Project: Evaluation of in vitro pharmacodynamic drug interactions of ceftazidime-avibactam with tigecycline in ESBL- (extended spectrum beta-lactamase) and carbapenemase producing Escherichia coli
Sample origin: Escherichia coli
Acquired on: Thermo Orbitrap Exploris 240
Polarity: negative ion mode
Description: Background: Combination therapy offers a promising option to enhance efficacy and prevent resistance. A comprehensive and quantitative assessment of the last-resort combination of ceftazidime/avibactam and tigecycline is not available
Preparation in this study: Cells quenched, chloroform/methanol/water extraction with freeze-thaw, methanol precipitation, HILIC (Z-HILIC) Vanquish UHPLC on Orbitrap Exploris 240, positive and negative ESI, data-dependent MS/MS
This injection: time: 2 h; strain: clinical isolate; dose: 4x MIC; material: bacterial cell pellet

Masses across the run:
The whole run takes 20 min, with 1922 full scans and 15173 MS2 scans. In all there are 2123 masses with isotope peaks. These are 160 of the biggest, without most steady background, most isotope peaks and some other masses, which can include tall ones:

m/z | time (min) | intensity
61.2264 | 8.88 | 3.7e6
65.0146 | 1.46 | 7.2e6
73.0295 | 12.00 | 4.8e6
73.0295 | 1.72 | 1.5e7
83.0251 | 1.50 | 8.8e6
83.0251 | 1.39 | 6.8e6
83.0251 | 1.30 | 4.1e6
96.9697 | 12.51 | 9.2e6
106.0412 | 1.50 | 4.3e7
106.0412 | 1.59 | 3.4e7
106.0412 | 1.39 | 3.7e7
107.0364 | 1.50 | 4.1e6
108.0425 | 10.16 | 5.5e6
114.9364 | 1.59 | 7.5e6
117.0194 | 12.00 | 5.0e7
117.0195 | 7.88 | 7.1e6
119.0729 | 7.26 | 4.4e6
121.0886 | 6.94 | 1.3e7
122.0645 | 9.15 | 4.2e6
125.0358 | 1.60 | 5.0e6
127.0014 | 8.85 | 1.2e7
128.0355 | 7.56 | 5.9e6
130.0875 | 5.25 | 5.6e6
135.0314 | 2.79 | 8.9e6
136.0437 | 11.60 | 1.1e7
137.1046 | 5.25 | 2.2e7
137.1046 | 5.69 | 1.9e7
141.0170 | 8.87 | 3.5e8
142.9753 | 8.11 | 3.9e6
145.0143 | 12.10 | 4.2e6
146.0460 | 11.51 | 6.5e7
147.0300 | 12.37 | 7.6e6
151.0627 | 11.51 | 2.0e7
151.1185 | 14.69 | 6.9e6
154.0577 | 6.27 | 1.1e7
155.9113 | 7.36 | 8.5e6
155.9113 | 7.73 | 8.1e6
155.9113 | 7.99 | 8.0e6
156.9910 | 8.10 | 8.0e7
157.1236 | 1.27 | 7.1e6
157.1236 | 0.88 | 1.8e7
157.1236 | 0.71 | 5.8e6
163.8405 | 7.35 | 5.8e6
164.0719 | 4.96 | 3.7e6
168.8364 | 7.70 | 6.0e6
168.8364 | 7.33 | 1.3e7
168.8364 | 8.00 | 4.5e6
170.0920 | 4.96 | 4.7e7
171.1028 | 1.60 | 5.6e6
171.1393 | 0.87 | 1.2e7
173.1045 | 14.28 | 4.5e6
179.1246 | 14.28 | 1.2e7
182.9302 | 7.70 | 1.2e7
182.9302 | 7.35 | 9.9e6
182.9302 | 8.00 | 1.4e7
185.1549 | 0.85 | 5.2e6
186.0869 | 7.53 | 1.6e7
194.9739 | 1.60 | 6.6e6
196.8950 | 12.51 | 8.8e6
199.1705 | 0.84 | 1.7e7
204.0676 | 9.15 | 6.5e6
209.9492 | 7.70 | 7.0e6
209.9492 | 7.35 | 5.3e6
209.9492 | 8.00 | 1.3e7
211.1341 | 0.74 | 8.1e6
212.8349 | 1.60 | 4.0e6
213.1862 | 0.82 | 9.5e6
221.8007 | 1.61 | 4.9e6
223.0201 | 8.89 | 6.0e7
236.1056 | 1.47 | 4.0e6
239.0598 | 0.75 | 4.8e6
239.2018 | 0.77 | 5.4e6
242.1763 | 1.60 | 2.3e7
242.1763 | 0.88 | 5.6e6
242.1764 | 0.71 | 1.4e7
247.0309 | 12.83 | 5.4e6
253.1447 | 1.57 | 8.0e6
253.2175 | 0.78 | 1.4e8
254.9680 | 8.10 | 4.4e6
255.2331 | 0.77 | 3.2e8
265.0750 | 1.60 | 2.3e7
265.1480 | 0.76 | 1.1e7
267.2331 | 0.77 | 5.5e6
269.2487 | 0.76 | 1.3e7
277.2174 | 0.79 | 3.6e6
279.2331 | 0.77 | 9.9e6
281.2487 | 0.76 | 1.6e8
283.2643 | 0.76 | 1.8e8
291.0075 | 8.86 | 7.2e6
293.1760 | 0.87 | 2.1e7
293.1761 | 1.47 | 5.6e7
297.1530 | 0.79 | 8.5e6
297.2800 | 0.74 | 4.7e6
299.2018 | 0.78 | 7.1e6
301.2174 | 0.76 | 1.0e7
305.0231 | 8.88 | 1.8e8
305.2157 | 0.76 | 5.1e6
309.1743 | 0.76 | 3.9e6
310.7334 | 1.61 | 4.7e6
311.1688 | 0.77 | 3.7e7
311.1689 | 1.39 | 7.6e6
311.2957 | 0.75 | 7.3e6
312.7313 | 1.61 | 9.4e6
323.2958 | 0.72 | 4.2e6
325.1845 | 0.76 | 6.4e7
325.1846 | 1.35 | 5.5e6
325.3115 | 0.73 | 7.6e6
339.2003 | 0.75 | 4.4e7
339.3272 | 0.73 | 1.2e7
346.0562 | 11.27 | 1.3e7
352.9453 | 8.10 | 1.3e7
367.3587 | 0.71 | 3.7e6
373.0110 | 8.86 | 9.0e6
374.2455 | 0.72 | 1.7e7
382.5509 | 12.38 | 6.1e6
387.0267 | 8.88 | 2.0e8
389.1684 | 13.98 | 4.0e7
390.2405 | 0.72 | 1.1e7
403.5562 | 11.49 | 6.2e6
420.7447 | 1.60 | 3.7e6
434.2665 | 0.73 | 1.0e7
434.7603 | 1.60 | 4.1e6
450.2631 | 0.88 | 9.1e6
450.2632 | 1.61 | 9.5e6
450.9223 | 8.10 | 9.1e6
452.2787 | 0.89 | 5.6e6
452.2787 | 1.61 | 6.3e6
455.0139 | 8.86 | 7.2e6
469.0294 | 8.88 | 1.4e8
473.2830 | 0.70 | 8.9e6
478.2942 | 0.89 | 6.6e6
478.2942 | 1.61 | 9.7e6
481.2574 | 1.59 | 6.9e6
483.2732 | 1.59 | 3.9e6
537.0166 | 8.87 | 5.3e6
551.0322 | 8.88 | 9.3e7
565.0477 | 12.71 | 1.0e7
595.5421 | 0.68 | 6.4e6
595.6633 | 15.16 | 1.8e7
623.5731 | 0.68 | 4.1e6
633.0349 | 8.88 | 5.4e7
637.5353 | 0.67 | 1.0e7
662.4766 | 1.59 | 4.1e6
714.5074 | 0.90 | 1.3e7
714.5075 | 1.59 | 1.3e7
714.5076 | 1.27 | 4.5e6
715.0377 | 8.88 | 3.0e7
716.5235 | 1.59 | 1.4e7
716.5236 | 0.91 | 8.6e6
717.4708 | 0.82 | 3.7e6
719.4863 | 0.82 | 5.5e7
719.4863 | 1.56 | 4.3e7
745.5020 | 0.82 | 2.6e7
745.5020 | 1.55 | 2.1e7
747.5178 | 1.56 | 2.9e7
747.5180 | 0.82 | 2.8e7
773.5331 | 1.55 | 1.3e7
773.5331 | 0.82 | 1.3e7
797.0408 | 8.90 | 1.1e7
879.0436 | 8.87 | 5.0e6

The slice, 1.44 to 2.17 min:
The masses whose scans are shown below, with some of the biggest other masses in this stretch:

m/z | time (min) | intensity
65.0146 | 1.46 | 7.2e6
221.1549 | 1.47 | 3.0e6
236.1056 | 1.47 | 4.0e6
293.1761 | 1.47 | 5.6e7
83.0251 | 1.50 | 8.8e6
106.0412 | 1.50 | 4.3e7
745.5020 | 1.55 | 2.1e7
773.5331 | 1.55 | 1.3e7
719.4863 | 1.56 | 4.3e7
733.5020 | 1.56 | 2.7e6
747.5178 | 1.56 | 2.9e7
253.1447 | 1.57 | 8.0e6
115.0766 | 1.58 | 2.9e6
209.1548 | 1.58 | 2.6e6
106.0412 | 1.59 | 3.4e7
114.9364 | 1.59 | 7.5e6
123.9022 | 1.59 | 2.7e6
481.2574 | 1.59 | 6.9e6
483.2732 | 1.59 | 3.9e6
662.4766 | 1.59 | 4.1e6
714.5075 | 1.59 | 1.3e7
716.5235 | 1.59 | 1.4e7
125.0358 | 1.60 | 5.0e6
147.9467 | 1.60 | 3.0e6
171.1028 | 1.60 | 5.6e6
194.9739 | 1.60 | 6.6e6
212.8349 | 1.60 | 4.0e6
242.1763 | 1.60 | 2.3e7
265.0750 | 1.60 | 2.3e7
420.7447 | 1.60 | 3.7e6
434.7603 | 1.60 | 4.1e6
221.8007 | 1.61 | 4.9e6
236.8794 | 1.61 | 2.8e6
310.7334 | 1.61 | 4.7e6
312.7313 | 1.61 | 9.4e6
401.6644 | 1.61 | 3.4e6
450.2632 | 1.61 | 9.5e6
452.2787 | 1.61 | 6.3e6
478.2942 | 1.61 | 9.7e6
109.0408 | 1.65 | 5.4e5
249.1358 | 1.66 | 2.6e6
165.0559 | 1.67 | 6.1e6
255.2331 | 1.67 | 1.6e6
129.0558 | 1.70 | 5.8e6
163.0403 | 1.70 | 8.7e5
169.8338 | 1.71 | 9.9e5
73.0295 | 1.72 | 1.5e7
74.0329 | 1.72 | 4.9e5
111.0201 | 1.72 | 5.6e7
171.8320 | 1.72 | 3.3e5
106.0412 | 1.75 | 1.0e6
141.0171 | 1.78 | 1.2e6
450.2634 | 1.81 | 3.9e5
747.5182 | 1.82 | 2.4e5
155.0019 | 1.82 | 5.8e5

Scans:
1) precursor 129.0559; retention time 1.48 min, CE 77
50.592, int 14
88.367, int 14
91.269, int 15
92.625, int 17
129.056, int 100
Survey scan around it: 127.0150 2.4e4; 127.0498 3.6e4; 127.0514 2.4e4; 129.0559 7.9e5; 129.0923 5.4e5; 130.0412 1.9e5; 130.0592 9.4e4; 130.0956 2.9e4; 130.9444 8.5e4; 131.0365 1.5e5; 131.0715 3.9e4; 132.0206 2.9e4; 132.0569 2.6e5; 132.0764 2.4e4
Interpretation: The ion is C6H9O3-. This scan alone may not settle the call.

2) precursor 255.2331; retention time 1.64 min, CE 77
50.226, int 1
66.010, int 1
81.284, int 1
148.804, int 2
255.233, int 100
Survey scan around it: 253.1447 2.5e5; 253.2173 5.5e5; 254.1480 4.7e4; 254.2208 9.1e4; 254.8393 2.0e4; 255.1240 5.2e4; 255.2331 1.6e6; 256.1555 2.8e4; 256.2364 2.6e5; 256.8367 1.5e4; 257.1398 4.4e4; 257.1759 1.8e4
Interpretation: The ion is C16H31O2-. This scan alone may not settle the call.

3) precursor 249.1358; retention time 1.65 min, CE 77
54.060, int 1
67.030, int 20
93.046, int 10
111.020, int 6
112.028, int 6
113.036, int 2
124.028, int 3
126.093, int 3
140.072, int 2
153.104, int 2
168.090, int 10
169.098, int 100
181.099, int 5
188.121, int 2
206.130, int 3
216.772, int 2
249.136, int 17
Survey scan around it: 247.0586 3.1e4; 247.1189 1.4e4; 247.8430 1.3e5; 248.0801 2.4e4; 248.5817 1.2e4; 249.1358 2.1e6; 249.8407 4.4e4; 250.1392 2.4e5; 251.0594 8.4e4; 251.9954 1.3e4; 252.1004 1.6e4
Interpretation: Tentatively Cyclo(histidyl-leucyl), CC(C)CC1NC(=O)C(Cc2cnc[nH]2)NC1=O or a related isomer (C12H18N4O2, [M-H]-). Likely class: Carboxylic acids and derivatives.

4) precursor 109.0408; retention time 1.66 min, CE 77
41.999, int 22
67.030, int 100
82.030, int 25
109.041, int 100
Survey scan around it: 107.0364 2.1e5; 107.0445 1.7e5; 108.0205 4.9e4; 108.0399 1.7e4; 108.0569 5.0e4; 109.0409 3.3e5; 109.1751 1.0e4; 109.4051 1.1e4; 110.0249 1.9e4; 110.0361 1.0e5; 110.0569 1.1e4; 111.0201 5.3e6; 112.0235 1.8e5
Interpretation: Fragments: 82.030 C4H4NO-, 67.030 C3H3N2-, 41.999 CNO-. C5H5N2O-; most likely C5H6N2O as [M-H]-. No structure assigned.
Candidates for C5H6N2O [M-H]-, with the chance of each:
  N-(1-cyanoethenyl)acetamide, C=C(C#N)NC(C)=O: 0.09
  1-(1H-pyrazol-4-yl)ethanone, CC(=O)c1cn[nH]c1: 0.09
  other: 0.82

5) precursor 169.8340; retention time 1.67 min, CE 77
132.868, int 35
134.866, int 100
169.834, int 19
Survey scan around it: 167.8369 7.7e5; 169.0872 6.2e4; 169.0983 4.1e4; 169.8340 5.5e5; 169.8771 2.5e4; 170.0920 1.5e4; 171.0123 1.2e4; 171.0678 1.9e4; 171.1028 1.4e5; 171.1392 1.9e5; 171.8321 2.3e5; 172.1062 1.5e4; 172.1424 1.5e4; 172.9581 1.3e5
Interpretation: Reads as inorganic or metal-containing ion. This scan alone may not settle the call.

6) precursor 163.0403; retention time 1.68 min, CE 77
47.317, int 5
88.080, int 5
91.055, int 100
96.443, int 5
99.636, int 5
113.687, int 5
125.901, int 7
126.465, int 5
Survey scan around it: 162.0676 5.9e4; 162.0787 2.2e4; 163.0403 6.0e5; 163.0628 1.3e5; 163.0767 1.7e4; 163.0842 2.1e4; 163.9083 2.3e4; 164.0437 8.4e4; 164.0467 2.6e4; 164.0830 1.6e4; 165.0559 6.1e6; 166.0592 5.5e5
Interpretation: C9H7O3-; most likely C9H8O3 as [M-H]-. No structure assigned.
Candidates for C9H8O3 [M-H]-, with the chance of each:
  Phenylpyruvic acid, O=C(O)C(=O)Cc1ccccc1: 0.16
  other: 0.84

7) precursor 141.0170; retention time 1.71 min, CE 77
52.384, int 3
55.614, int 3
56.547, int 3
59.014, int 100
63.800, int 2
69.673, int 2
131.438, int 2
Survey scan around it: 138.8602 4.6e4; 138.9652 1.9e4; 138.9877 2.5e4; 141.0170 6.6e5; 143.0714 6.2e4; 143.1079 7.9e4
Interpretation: Tentative composition C4H6NaO4-. This ion alone may not settle the call.

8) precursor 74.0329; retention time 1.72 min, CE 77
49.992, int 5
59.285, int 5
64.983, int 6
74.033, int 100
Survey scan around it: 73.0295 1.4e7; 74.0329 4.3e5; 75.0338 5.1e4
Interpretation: Tentative composition C3H5O2-. What was isolated is the M+1 isotope of that ion.

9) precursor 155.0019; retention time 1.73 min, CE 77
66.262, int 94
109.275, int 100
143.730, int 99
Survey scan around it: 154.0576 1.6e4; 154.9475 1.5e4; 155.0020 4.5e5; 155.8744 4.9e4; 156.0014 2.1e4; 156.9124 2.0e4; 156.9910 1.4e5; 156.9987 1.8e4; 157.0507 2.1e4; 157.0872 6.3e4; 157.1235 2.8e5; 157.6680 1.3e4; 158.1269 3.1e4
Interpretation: Tentative composition C3H7O5S-. This scan alone may not settle the call. Much of the strong signal is not assigned to this ion.

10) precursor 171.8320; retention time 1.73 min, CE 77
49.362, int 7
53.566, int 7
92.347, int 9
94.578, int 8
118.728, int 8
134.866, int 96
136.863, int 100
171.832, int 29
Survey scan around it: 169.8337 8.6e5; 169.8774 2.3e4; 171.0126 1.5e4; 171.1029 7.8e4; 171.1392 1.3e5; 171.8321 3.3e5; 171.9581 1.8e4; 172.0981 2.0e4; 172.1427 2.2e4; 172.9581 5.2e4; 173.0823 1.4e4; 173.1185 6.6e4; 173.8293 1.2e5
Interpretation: Reads as inorganic or metal-containing ion. This scan alone may not settle the call.

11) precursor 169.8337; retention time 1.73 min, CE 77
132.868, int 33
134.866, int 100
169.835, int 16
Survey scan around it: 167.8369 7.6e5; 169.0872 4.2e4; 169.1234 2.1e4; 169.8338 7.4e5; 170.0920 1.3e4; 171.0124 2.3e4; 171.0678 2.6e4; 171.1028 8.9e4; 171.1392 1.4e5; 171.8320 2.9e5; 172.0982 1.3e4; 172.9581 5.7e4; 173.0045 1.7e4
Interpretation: Reads as inorganic or metal-containing ion. This scan alone may not settle the call.

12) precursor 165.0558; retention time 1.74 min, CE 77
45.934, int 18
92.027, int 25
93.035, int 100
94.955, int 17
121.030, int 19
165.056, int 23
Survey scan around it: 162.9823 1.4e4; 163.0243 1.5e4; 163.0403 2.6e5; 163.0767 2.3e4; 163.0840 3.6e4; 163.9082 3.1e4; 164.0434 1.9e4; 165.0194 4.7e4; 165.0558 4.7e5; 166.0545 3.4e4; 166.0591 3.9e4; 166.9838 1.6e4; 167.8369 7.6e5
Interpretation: The ion is C9H9O3-.

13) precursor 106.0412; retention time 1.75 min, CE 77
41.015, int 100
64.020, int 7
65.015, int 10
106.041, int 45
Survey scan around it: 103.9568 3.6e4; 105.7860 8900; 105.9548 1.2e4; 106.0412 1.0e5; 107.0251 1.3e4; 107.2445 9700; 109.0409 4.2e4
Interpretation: C5H4N3-; most likely C5H5N3 as [M-H]-. No structure assigned.
Candidates for C5H5N3 [M-H]-, with the chance of each:
  5-ethynyl-1H-imidazol-2-amine, C#Cc1cnc(N)[nH]1: 0.11
  CC(CC#N)=NC#N (in silico): 0.04
  other: 0.85

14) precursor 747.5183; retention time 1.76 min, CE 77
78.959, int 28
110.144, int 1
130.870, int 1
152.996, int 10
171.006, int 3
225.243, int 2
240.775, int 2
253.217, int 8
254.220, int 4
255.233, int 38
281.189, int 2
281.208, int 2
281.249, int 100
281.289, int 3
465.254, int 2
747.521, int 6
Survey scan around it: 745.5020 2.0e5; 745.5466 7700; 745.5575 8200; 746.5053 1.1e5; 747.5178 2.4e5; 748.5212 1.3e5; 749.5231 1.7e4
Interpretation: Level 3: PG 16:0_18:1 | C40H77O10P | [M-H]-.

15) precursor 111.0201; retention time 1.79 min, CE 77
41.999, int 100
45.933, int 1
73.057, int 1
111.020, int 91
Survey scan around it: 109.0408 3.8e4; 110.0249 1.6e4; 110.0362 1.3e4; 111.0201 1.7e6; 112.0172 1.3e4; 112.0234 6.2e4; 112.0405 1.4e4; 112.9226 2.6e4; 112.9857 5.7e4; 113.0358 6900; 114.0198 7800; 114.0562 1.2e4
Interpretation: The ion is C4H3N2O2-.

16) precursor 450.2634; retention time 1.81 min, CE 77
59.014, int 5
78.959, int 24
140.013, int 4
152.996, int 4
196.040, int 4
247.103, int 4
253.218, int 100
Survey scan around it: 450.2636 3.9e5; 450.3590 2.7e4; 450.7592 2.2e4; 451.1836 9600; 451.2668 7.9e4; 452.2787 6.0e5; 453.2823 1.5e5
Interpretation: lysophosphatidylethanolamine; LPE 16:1; C21H42NO7P; [M-H]-.

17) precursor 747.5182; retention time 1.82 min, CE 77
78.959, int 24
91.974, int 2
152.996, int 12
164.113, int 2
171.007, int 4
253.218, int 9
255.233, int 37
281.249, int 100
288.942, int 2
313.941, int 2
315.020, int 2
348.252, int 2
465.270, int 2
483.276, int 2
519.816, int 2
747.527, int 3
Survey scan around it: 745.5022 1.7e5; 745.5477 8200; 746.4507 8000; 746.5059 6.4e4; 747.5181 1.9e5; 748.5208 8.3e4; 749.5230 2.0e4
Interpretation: Fragments are those of a phosphatidylglycerol (or its isomer BMP). Mass fits PG 16:0_18:1, C40H77O10P, as [M-H]-.

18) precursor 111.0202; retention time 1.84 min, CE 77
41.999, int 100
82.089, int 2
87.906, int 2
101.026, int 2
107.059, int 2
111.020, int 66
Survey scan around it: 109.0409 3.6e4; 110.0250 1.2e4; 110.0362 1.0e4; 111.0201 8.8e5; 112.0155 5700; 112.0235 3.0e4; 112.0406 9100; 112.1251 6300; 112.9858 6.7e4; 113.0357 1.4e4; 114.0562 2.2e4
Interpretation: The ion is C4H3N2O2-.

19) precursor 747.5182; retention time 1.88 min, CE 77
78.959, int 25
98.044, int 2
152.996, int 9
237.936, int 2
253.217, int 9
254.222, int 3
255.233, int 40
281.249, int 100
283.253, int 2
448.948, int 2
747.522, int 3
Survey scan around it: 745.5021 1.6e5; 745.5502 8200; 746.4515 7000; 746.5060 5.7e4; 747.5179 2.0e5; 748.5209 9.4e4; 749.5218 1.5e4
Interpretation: Fragments are those of a phosphatidylglycerol (or its isomer BMP). Mass fits PG 16:0_18:1, C40H77O10P, as [M-H]-.

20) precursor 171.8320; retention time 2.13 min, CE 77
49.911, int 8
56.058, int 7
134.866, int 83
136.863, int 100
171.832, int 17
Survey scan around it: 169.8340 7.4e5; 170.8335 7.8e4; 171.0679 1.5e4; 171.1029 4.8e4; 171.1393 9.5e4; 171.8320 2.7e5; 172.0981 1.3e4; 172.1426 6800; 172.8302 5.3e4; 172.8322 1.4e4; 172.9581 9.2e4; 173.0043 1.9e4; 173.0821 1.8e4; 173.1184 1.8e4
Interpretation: Reads as inorganic or metal-containing ion. This scan alone may not settle the call.

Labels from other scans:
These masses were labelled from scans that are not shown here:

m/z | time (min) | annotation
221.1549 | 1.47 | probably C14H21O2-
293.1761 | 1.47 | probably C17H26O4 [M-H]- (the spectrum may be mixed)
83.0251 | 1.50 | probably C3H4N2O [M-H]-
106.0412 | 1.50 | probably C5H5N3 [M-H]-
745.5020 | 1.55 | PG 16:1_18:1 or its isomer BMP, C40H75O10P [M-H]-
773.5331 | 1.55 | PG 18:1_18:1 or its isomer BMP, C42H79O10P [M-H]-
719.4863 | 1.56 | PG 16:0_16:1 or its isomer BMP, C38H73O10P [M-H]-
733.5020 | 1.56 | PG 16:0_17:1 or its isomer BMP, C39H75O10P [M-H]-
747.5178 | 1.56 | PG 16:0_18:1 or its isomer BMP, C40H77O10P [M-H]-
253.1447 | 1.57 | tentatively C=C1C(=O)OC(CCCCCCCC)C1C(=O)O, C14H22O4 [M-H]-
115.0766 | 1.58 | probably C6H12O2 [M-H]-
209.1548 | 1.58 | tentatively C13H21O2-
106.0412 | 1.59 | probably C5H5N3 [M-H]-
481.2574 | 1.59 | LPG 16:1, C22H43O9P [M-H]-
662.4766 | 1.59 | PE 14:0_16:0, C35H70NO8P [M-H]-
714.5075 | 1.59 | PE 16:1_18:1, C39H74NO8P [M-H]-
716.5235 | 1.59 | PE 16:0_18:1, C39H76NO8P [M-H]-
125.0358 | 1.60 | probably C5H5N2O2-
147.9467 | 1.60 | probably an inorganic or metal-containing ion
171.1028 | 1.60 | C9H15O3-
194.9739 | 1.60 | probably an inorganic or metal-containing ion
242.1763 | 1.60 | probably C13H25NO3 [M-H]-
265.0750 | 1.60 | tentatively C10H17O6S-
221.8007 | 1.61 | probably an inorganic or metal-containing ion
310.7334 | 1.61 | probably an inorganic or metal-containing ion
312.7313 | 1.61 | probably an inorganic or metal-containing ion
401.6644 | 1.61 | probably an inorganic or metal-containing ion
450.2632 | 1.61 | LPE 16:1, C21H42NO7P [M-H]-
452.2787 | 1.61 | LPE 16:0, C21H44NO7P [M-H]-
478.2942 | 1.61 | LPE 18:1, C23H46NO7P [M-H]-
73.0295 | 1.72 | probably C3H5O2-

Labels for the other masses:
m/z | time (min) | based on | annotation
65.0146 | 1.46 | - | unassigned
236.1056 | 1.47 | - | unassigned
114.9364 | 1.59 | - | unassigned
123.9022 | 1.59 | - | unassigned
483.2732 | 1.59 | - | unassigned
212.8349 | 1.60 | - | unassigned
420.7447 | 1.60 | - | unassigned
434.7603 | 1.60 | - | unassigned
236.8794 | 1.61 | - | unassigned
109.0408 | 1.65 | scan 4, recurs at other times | probably C5H6N2O [M-H]- (perhaps background, or a peak's tail)
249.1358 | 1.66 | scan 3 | tentatively Cyclo(histidyl-leucyl) or an isomer, C12H18N4O2 [M-H]-
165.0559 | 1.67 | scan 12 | C9H9O3-
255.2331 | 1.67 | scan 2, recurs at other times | probably C16H31O2- (perhaps background, or a peak's tail)
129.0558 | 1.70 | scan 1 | probably C6H9O3-
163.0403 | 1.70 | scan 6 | probably C9H8O3 [M-H]-
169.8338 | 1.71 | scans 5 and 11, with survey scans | probably an isotope peak of 167.8369
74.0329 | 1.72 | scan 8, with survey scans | probably an isotope peak of 73.0295
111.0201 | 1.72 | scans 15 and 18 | C4H3N2O2-
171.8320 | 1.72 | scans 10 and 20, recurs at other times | probably an inorganic or metal-containing ion (perhaps background, or a peak's tail)
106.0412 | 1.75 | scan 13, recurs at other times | probably C5H5N3 [M-H]- (perhaps background, or a peak's tail)
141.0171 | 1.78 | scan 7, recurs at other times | tentatively C4H6NaO4- (perhaps background, or a peak's tail)
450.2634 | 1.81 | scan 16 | LPE 16:1, C21H42NO7P [M-H]-
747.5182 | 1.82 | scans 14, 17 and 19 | PG 16:0_18:1 or its isomer BMP, C40H77O10P [M-H]-
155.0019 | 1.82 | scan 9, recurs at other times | tentatively C3H7O5S- (the spectrum may be mixed) (perhaps background, or a peak's tail)